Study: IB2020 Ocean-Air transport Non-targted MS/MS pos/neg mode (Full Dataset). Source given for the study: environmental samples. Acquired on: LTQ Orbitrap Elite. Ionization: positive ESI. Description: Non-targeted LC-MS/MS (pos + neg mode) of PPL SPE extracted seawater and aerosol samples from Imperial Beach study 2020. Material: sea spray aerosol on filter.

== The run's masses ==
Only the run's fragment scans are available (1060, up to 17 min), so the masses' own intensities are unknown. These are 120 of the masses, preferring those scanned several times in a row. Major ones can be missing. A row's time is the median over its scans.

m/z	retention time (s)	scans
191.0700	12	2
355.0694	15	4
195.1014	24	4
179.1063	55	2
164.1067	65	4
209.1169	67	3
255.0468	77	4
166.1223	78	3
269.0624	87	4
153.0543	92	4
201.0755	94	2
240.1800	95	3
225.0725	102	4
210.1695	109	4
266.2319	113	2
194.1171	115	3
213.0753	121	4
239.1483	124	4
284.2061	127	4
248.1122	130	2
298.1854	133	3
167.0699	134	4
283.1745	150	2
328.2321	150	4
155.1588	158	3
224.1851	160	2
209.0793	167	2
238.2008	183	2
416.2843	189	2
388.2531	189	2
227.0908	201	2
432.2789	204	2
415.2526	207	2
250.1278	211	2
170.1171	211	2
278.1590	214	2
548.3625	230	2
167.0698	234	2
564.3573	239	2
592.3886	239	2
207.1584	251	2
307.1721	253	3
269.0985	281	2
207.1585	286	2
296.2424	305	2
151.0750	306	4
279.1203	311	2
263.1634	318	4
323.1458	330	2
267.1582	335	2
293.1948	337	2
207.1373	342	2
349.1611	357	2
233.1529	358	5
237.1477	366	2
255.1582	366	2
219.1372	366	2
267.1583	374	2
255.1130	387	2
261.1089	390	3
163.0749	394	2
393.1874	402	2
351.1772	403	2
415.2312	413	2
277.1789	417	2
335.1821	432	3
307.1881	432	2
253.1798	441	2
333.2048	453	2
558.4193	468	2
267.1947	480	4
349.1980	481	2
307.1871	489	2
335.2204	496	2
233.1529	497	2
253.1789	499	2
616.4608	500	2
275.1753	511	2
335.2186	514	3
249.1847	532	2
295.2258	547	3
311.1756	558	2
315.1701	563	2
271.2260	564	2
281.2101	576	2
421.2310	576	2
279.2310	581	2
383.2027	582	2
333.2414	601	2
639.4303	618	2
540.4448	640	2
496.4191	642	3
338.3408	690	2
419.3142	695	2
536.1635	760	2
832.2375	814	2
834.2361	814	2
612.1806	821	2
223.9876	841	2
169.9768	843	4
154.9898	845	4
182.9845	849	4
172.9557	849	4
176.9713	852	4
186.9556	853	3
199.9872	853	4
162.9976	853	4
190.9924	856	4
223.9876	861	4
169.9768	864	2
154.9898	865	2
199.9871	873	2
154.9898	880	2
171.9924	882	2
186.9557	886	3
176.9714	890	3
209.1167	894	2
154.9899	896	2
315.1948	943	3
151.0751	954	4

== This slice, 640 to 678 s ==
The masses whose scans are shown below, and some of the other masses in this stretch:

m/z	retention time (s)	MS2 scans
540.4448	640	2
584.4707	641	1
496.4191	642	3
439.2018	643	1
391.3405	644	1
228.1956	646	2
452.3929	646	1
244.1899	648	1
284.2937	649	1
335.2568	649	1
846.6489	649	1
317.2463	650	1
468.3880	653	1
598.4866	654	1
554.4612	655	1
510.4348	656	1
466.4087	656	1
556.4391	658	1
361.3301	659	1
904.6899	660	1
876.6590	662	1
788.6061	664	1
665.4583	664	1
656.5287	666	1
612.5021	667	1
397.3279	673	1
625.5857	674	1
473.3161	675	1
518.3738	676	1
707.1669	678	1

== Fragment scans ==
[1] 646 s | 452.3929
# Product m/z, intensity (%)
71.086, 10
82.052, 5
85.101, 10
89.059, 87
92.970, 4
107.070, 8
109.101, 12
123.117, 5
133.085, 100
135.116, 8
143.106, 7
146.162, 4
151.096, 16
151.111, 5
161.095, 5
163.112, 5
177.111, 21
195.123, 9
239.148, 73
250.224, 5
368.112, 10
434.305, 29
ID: Likely CCCCCCCCCCCCCCOCCOCCOCCOCCOCCO or a close isomer (C24H50O6, [M+NH4]+). Class: Organooxygen compounds.
Peak assignments: 71.086: C5H11+; 85.101: C6H13+; 107.070: C4H11O3+; 109.101: C8H13+; 123.117: C9H15+; 135.116: C10H15+; 143.106: C8H15O2+; 151.096: C6H15O4+; 151.111: C10H15O+; 161.095: C11H13O+; 163.112: C11H15O+; 195.123: C8H19O5+; 239.148: C10H23O6+

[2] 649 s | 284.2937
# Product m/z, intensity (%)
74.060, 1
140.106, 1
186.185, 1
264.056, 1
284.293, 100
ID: C18H38NO+; most likely C18H37NO as [M+H]+. No structure assigned.
Peak assignments: 74.060: C3H8NO+; 186.185: C11H24NO+ (C7H14 lost); 284.293: C18H38NO+ (precursor)

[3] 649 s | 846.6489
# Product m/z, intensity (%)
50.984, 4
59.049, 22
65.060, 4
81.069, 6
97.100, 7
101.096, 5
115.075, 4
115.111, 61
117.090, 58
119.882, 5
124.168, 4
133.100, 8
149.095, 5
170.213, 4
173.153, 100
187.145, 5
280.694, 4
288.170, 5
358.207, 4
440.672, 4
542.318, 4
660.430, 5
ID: C43H92NO14+; most likely C43H88O14 as [M+NH4]+. No structure assigned. Class: Organooxygen compounds.
Peak assignments: 59.049: C3H7O+; 81.069: C6H9+; 97.100: C7H13+; 101.096: C6H13O+; 115.075: C6H11O2+; 115.111: C7H15O+; 117.090: C6H13O2+; 133.100: C10H13+; 149.095: C10H13O+; 173.153: C10H21O2+
Chance of each structure for C43H88O14 [M+NH4]+: CCCCOCC(C)OCC(C)OCC(C)OCC(C)OCC(C)OCC(C)OCC(C)OCC(C)OCC(C)OCC(C)OCC(C)OCC(C)OCC(C)O (in silico) (17%); CCCCOC(C)COC(C)COC(C)COC(C)COC(C)COC(C)COC(C)COC(C)COC(C)COC(C)COC(C)COC(C)COC(C)CO (9%); something else (74%)

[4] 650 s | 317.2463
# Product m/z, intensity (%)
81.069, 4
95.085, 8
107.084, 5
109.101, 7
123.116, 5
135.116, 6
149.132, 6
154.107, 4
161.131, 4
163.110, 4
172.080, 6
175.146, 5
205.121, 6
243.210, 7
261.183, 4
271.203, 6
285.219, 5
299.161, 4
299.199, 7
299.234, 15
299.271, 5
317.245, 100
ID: Ion formula C21H33O2+; adduct and structure open.

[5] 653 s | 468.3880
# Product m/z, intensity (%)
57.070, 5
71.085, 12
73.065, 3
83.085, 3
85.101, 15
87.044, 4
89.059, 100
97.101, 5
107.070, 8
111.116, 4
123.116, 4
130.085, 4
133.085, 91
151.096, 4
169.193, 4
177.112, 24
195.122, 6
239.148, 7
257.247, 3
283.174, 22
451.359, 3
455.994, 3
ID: C24H54NO7+; most likely C24H50O7 as [M+NH4]+. No structure assigned.
Peak assignments: 57.070: C4H9+; 71.085: C5H11+; 85.101: C6H13+; 87.044: C4H7O2+; 97.101: C7H13+; 107.070: C4H11O3+; 111.116: C8H15+; 195.122: C8H19O5+; 239.148: C10H23O6+; 283.174: C12H27O7+
Chance of each structure for C24H50O7 [M+NH4]+: Hexaethylene glycol monododecyl ether, CCCCCCCCCCCCOCCOCCOCCOCCOCCOCCO (38%); CCCCCCCCCCC(C)OCCOCCOCCOCCOCCOCCO (in silico) (5%); something else (57%)

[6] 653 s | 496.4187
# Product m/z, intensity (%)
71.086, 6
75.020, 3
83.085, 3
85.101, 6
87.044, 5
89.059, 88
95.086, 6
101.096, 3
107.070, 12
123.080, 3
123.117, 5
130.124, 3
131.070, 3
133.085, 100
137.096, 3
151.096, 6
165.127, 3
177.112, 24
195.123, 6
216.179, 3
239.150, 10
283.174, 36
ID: C26H58NO7+; most likely C26H54O7 as [M+NH4]+. No structure assigned.
Peak assignments: 71.086: C5H11+; 85.101: C6H13+; 87.044: C4H7O2+; 95.086: C7H11+; 107.070: C4H11O3+; 123.117: C9H15+; 151.096: C6H15O4+; 195.123: C8H19O5+; 283.174: C12H27O7+

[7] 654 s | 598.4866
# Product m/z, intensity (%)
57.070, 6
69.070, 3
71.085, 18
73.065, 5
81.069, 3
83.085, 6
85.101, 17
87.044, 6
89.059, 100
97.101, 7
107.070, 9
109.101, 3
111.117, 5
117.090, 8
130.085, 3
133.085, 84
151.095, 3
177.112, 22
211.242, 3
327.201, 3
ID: [M+NH4]+ of C31H64O9; a weak lead is CCCCCCCCCCCCCCCOCCOCCOCCOCCOCCOCCOCCOCCO or something close to it. Class: Organooxygen compounds.
Peak assignments: 57.070: C4H9+; 71.085: C5H11+; 73.065: C4H9O+; 83.085: C6H11+; 85.101: C6H13+; 87.044: C4H7O2+; 97.101: C7H13+; 107.070: C4H11O3+; 111.117: C8H15+; 117.090: C6H13O2+

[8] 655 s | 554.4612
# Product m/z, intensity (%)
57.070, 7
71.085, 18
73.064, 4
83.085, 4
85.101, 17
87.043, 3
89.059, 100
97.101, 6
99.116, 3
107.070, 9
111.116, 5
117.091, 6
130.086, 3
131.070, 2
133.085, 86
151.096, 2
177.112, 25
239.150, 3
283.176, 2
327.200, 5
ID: [M+NH4]+ of C29H60O8; a weak lead is CCCCCCCCCCCCCCCOCCOCCOCCOCCOCCOCCOCCO or something close to it. Class: Organooxygen compounds.
Peak assignments: 57.070: C4H9+; 71.085: C5H11+; 73.064: C4H9O+; 83.085: C6H11+; 85.101: C6H13+; 97.101: C7H13+; 107.070: C4H11O3+; 111.116: C8H15+; 117.091: C6H13O2+; 327.200: C14H31O8+

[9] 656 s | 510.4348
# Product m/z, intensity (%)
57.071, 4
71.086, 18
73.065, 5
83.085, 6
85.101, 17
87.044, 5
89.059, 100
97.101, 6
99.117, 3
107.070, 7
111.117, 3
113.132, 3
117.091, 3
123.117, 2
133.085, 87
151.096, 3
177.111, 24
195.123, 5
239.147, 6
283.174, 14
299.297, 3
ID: [M+NH4]+ of C27H56O7; a weak lead is CCCCCCCCCCCCCCCOCCOCCOCCOCCOCCOCCO or something close to it. Class: Organooxygen compounds.
Peak assignments: 57.071: C4H9+; 71.086: C5H11+; 73.065: C4H9O+; 83.085: C6H11+; 85.101: C6H13+; 87.044: C4H7O2+; 97.101: C7H13+; 107.070: C4H11O3+; 195.123: C8H19O5+; 239.147: C10H23O6+; 283.174: C12H27O7+

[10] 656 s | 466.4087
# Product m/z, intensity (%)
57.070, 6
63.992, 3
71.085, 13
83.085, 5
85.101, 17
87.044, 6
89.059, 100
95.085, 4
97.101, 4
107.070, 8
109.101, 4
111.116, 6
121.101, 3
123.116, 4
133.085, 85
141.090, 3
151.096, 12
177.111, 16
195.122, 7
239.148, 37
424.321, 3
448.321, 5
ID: [M+NH4]+ of C25H52O6; a weak lead is CCCCCCCCCCCCCCCOCCOCCOCCOCCOCCO or something close to it. Class: Organooxygen compounds.
Peak assignments: 57.070: C4H9+; 71.085: C5H11+; 83.085: C6H11+; 85.101: C6H13+; 87.044: C4H7O2+; 95.085: C7H11+; 107.070: C4H11O3+; 111.116: C8H15+; 123.116: C9H15+; 151.096: C6H15O4+; 195.122: C8H19O5+; 239.148: C10H23O6+

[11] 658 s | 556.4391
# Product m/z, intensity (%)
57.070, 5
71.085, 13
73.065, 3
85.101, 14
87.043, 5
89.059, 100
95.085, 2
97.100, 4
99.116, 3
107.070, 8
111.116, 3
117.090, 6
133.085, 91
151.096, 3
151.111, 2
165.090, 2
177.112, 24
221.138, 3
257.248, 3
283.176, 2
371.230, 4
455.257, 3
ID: [M+NH4]+ of C28H58O9; a weak lead is Octaethylene glycol monododecyl ether, CCCCCCCCCCCCOCCOCCOCCOCCOCCOCCOCCOCCO or something close to it. Class: Organooxygen compounds.
Peak assignments: 57.070: C4H9+; 71.085: C5H11+; 85.101: C6H13+; 87.043: C4H7O2+; 89.059: C4H9O2+; 107.070: C4H11O3+; 117.090: C6H13O2+; 133.085: C6H13O3+; 177.112: C8H17O4+

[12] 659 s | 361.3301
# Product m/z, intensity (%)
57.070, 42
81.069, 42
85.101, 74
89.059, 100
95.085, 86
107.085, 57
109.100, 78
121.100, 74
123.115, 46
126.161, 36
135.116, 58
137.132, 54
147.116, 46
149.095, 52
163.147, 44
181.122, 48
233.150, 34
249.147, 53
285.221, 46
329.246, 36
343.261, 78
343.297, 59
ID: Tentative composition C21H45O4+.
Peak assignments: 57.070: C4H9+; 81.069: C6H9+; 85.101: C6H13+; 95.085: C7H11+; 107.085: C8H11+; 109.100: C8H13+; 121.100: C9H13+; 123.115: C9H15+; 135.116: C10H15+; 137.132: C10H17+; 147.116: C11H15+; 163.147: C12H19+
Chance of each structure for C21H44O4 [M+H]+: 2-[2-(2-pentadecoxyethoxy)ethoxy]ethanol, CCCCCCCCCCCCCCCOCCOCCOCCO (8%); 1,9-dihexoxynonane-1,9-diol, CCCCCCOC(O)CCCCCCCC(O)OCCCCCC (8%); 1-O-(2R-hydroxy-octadecyl)-glycerol, CCCCCCCCCCCCCCCCC(O)COCC(O)CO (8%); 3-(methoxymethoxy)nonadecane-1,2-diol, CCCCCCCCCCCCCCCCC(OCOC)C(O)CO (5%); something else (71%)

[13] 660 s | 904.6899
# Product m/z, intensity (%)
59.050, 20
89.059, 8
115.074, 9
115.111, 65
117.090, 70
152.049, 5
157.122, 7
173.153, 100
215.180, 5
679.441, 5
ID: Tentative composition C46H98NO15+.
Peak assignments: 59.050: C3H7O+; 89.059: C4H9O2+; 115.074: C6H11O2+; 115.111: C7H15O+; 117.090: C6H13O2+; 152.049: C11H6N+; 157.122: C9H17O2+; 173.153: C10H21O2+
Chance of each structure for C46H94O15 [M+NH4]+: CCCCOCC(C)OCC(C)OCC(C)OCC(C)OCC(C)OCC(C)OCC(C)OCC(C)OCC(C)OCC(C)OCC(C)OCC(C)OCC(C)OCC(C)O (38%); CCCCOC(C)COC(C)COC(C)COC(C)COC(C)COC(C)COC(C)COC(C)COC(C)COC(C)COC(C)COC(C)COC(C)COC(C)CO (11%); something else (51%)

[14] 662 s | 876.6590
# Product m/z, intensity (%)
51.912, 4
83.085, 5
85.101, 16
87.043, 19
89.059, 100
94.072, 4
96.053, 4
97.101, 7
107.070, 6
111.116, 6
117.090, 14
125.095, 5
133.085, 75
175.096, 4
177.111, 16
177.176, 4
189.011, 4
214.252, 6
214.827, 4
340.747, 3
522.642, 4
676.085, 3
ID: [M+NH4]+ of C44H90O15; a weak lead is CCCCCCCCCCCCCCCCOCCOCCOCCOCCOCCOCCOCCOCCOCCOCCOCCOCCOCCOCCO or something close to it.
Peak assignments: 83.085: C6H11+; 85.101: C6H13+; 87.043: C4H7O2+; 89.059: C4H9O2+; 97.101: C7H13+; 107.070: C4H11O3+; 111.116: C8H15+; 117.090: C6H13O2+; 125.095: C8H13O+; 133.085: C6H13O3+; 177.111: C8H17O4+; 214.252: C14H32N+
Chance of each structure for C44H90O15 [M+NH4]+: CCCCCCCCCCCCCCCCOCCOCCOCCOCCOCCOCCOCCOCCOCCOCCOCCOCCOCCOCCO (43%); something else (57%)

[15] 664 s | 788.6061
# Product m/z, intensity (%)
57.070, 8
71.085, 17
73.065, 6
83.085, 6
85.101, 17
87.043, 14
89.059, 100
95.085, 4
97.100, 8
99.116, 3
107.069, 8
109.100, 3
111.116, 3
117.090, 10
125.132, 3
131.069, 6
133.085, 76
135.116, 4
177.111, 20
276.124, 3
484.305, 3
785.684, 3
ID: [M+NH4]+ of C40H82O13; a weak lead is CCCCCCCCCCCCCCCCOCCOCCOCCOCCOCCOCCOCCOCCOCCOCCOCCOCCO or something close to it.
Peak assignments: 57.070: C4H9+; 71.085: C5H11+; 73.065: C4H9O+; 83.085: C6H11+; 85.101: C6H13+; 87.043: C4H7O2+; 89.059: C4H9O2+; 95.085: C7H11+; 97.100: C7H13+; 107.069: C4H11O3+; 117.090: C6H13O2+; 131.069: C6H11O3+; 133.085: C6H13O3+; 135.116: C10H15+; 177.111: C8H17O4+
Chance of each structure for C40H82O13 [M+NH4]+: CCCCCCCCCCCCCCCCOCCOCCOCCOCCOCCOCCOCCOCCOCCOCCOCCOCCO (38%); CCCCCCCCC(CCCCCC)COCCOCCOCCOCCOCCOCCOCCOCCOCCOCCOCCOCCO (5%); CCCCCCCCCCCCC(CC)COCCOCCOCCOCCOCCOCCOCCOCCOCCOCCOCCOCCO (4%); something else (53%)

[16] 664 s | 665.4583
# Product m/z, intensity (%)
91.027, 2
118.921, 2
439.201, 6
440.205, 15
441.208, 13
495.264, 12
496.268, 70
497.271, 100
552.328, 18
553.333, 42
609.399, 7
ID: Tentative composition C42H64O4P+. The selected precursor is its M+2 isotope peak.

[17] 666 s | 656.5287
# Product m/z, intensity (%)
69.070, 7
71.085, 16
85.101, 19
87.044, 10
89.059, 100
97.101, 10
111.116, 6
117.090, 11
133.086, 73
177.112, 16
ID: [M+NH4]+ of C34H70O10; a weak lead is CCCCCCCCCCCCCCCCOCCOCCOCCOCCOCCOCCOCCOCCOCCO or something close to it. Class: Organooxygen compounds.
Peak assignments: 69.070: C5H9+; 71.085: C5H11+; 85.101: C6H13+; 87.044: C4H7O2+; 97.101: C7H13+; 111.116: C8H15+; 117.090: C6H13O2+

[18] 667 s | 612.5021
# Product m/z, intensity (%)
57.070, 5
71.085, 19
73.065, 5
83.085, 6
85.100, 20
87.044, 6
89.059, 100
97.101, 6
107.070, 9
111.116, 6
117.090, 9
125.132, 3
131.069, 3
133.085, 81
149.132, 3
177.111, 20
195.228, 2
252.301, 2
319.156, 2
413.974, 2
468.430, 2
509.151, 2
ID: [M+NH4]+ of C32H66O9; a weak lead is CCCCCCCCCCCCCCCCOCCOCCOCCOCCOCCOCCOCCOCCO or something close to it.
Peak assignments: 57.070: C4H9+; 71.085: C5H11+; 73.065: C4H9O+; 83.085: C6H11+; 85.100: C6H13+; 87.044: C4H7O2+; 97.101: C7H13+; 107.070: C4H11O3+; 111.116: C8H15+; 117.090: C6H13O2+

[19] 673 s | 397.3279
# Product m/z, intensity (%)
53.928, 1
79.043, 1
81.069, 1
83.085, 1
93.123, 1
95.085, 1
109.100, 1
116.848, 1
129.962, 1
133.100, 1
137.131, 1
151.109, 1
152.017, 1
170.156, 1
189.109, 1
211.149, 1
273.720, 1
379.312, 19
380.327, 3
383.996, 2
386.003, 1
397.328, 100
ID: Ion formula C22H46NaO4+; adduct and structure open. Another ion of the same compound would help confirm this.

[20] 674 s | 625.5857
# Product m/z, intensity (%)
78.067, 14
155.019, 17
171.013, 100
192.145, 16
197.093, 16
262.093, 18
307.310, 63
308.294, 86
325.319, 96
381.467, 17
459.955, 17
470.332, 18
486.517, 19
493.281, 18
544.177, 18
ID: Ion formula C38H77N2O4+; adduct and structure open. A better scan would help confirm this.

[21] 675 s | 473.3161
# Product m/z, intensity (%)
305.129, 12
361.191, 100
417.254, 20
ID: Tentative composition C29H46O3P+. Class: Benzene and substituted derivatives.
Peak assignments: 305.129: C17H22O3P+; 361.191: C21H30O3P+; 417.254: C25H38O3P+ (C4H8 lost)

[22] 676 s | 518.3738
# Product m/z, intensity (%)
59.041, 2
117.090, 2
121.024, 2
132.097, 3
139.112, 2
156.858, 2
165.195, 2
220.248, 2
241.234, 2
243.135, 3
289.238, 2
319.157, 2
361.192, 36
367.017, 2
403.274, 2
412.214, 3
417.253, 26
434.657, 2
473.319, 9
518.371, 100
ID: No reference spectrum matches. Tentative formulas, best first: C31H53NO3P+ 0.10. Fragments with one fitting formula: 117.090 C6H13O2+.

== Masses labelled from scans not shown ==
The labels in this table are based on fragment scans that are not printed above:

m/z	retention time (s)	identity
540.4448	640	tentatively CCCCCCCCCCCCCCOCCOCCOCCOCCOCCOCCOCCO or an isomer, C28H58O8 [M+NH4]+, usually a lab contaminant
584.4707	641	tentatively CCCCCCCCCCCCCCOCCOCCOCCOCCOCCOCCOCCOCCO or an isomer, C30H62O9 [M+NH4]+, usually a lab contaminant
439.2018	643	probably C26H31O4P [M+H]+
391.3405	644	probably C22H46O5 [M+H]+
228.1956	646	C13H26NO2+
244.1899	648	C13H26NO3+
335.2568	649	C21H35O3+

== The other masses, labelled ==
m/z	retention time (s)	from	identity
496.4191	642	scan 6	probably C26H54O7 [M+NH4]+, in a PEG-type series, so probably a contaminant
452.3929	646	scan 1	likely CCCCCCCCCCCCCCOCCOCCOCCOCCOCCO or an isomer, C24H50O6 [M+NH4]+, usually a lab contaminant
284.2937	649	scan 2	probably C18H37NO [M+H]+
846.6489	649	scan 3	probably C43H88O14 [M+NH4]+
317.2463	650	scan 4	probably C21H33O2+
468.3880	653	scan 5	probably C24H50O7 [M+NH4]+
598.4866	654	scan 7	tentatively CCCCCCCCCCCCCCCOCCOCCOCCOCCOCCOCCOCCOCCO or an isomer, C31H64O9 [M+NH4]+, usually a lab contaminant
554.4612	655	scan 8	tentatively CCCCCCCCCCCCCCCOCCOCCOCCOCCOCCOCCOCCO or an isomer, C29H60O8 [M+NH4]+, usually a lab contaminant
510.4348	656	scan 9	tentatively CCCCCCCCCCCCCCCOCCOCCOCCOCCOCCOCCO or an isomer, C27H56O7 [M+NH4]+, usually a lab contaminant
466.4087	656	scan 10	tentatively CCCCCCCCCCCCCCCOCCOCCOCCOCCOCCO or an isomer, C25H52O6 [M+NH4]+, usually a lab contaminant
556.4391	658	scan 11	tentatively Octaethylene glycol monododecyl ether or an isomer, C28H58O9 [M+NH4]+, usually a lab contaminant
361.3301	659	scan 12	tentatively C21H45O4+
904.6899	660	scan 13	tentatively C46H98NO15+
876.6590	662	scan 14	tentatively CCCCCCCCCCCCCCCCOCCOCCOCCOCCOCCOCCOCCOCCOCCOCCOCCOCCOCCOCCO or an isomer, C44H90O15 [M+NH4]+, usually a lab contaminant
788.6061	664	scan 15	tentatively CCCCCCCCCCCCCCCCOCCOCCOCCOCCOCCOCCOCCOCCOCCOCCOCCOCCO or an isomer, C40H82O13 [M+NH4]+, usually a lab contaminant
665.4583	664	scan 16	perhaps an isotope peak of C42H64O4P+
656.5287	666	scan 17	tentatively CCCCCCCCCCCCCCCCOCCOCCOCCOCCOCCOCCOCCOCCOCCO or an isomer, C34H70O10 [M+NH4]+, usually a lab contaminant
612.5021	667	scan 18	tentatively CCCCCCCCCCCCCCCCOCCOCCOCCOCCOCCOCCOCCOCCO or an isomer, C32H66O9 [M+NH4]+, usually a lab contaminant
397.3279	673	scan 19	probably C22H46NaO4+
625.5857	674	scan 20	probably C38H77N2O4+
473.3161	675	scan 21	tentatively C29H46O3P+
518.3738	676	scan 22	unknown
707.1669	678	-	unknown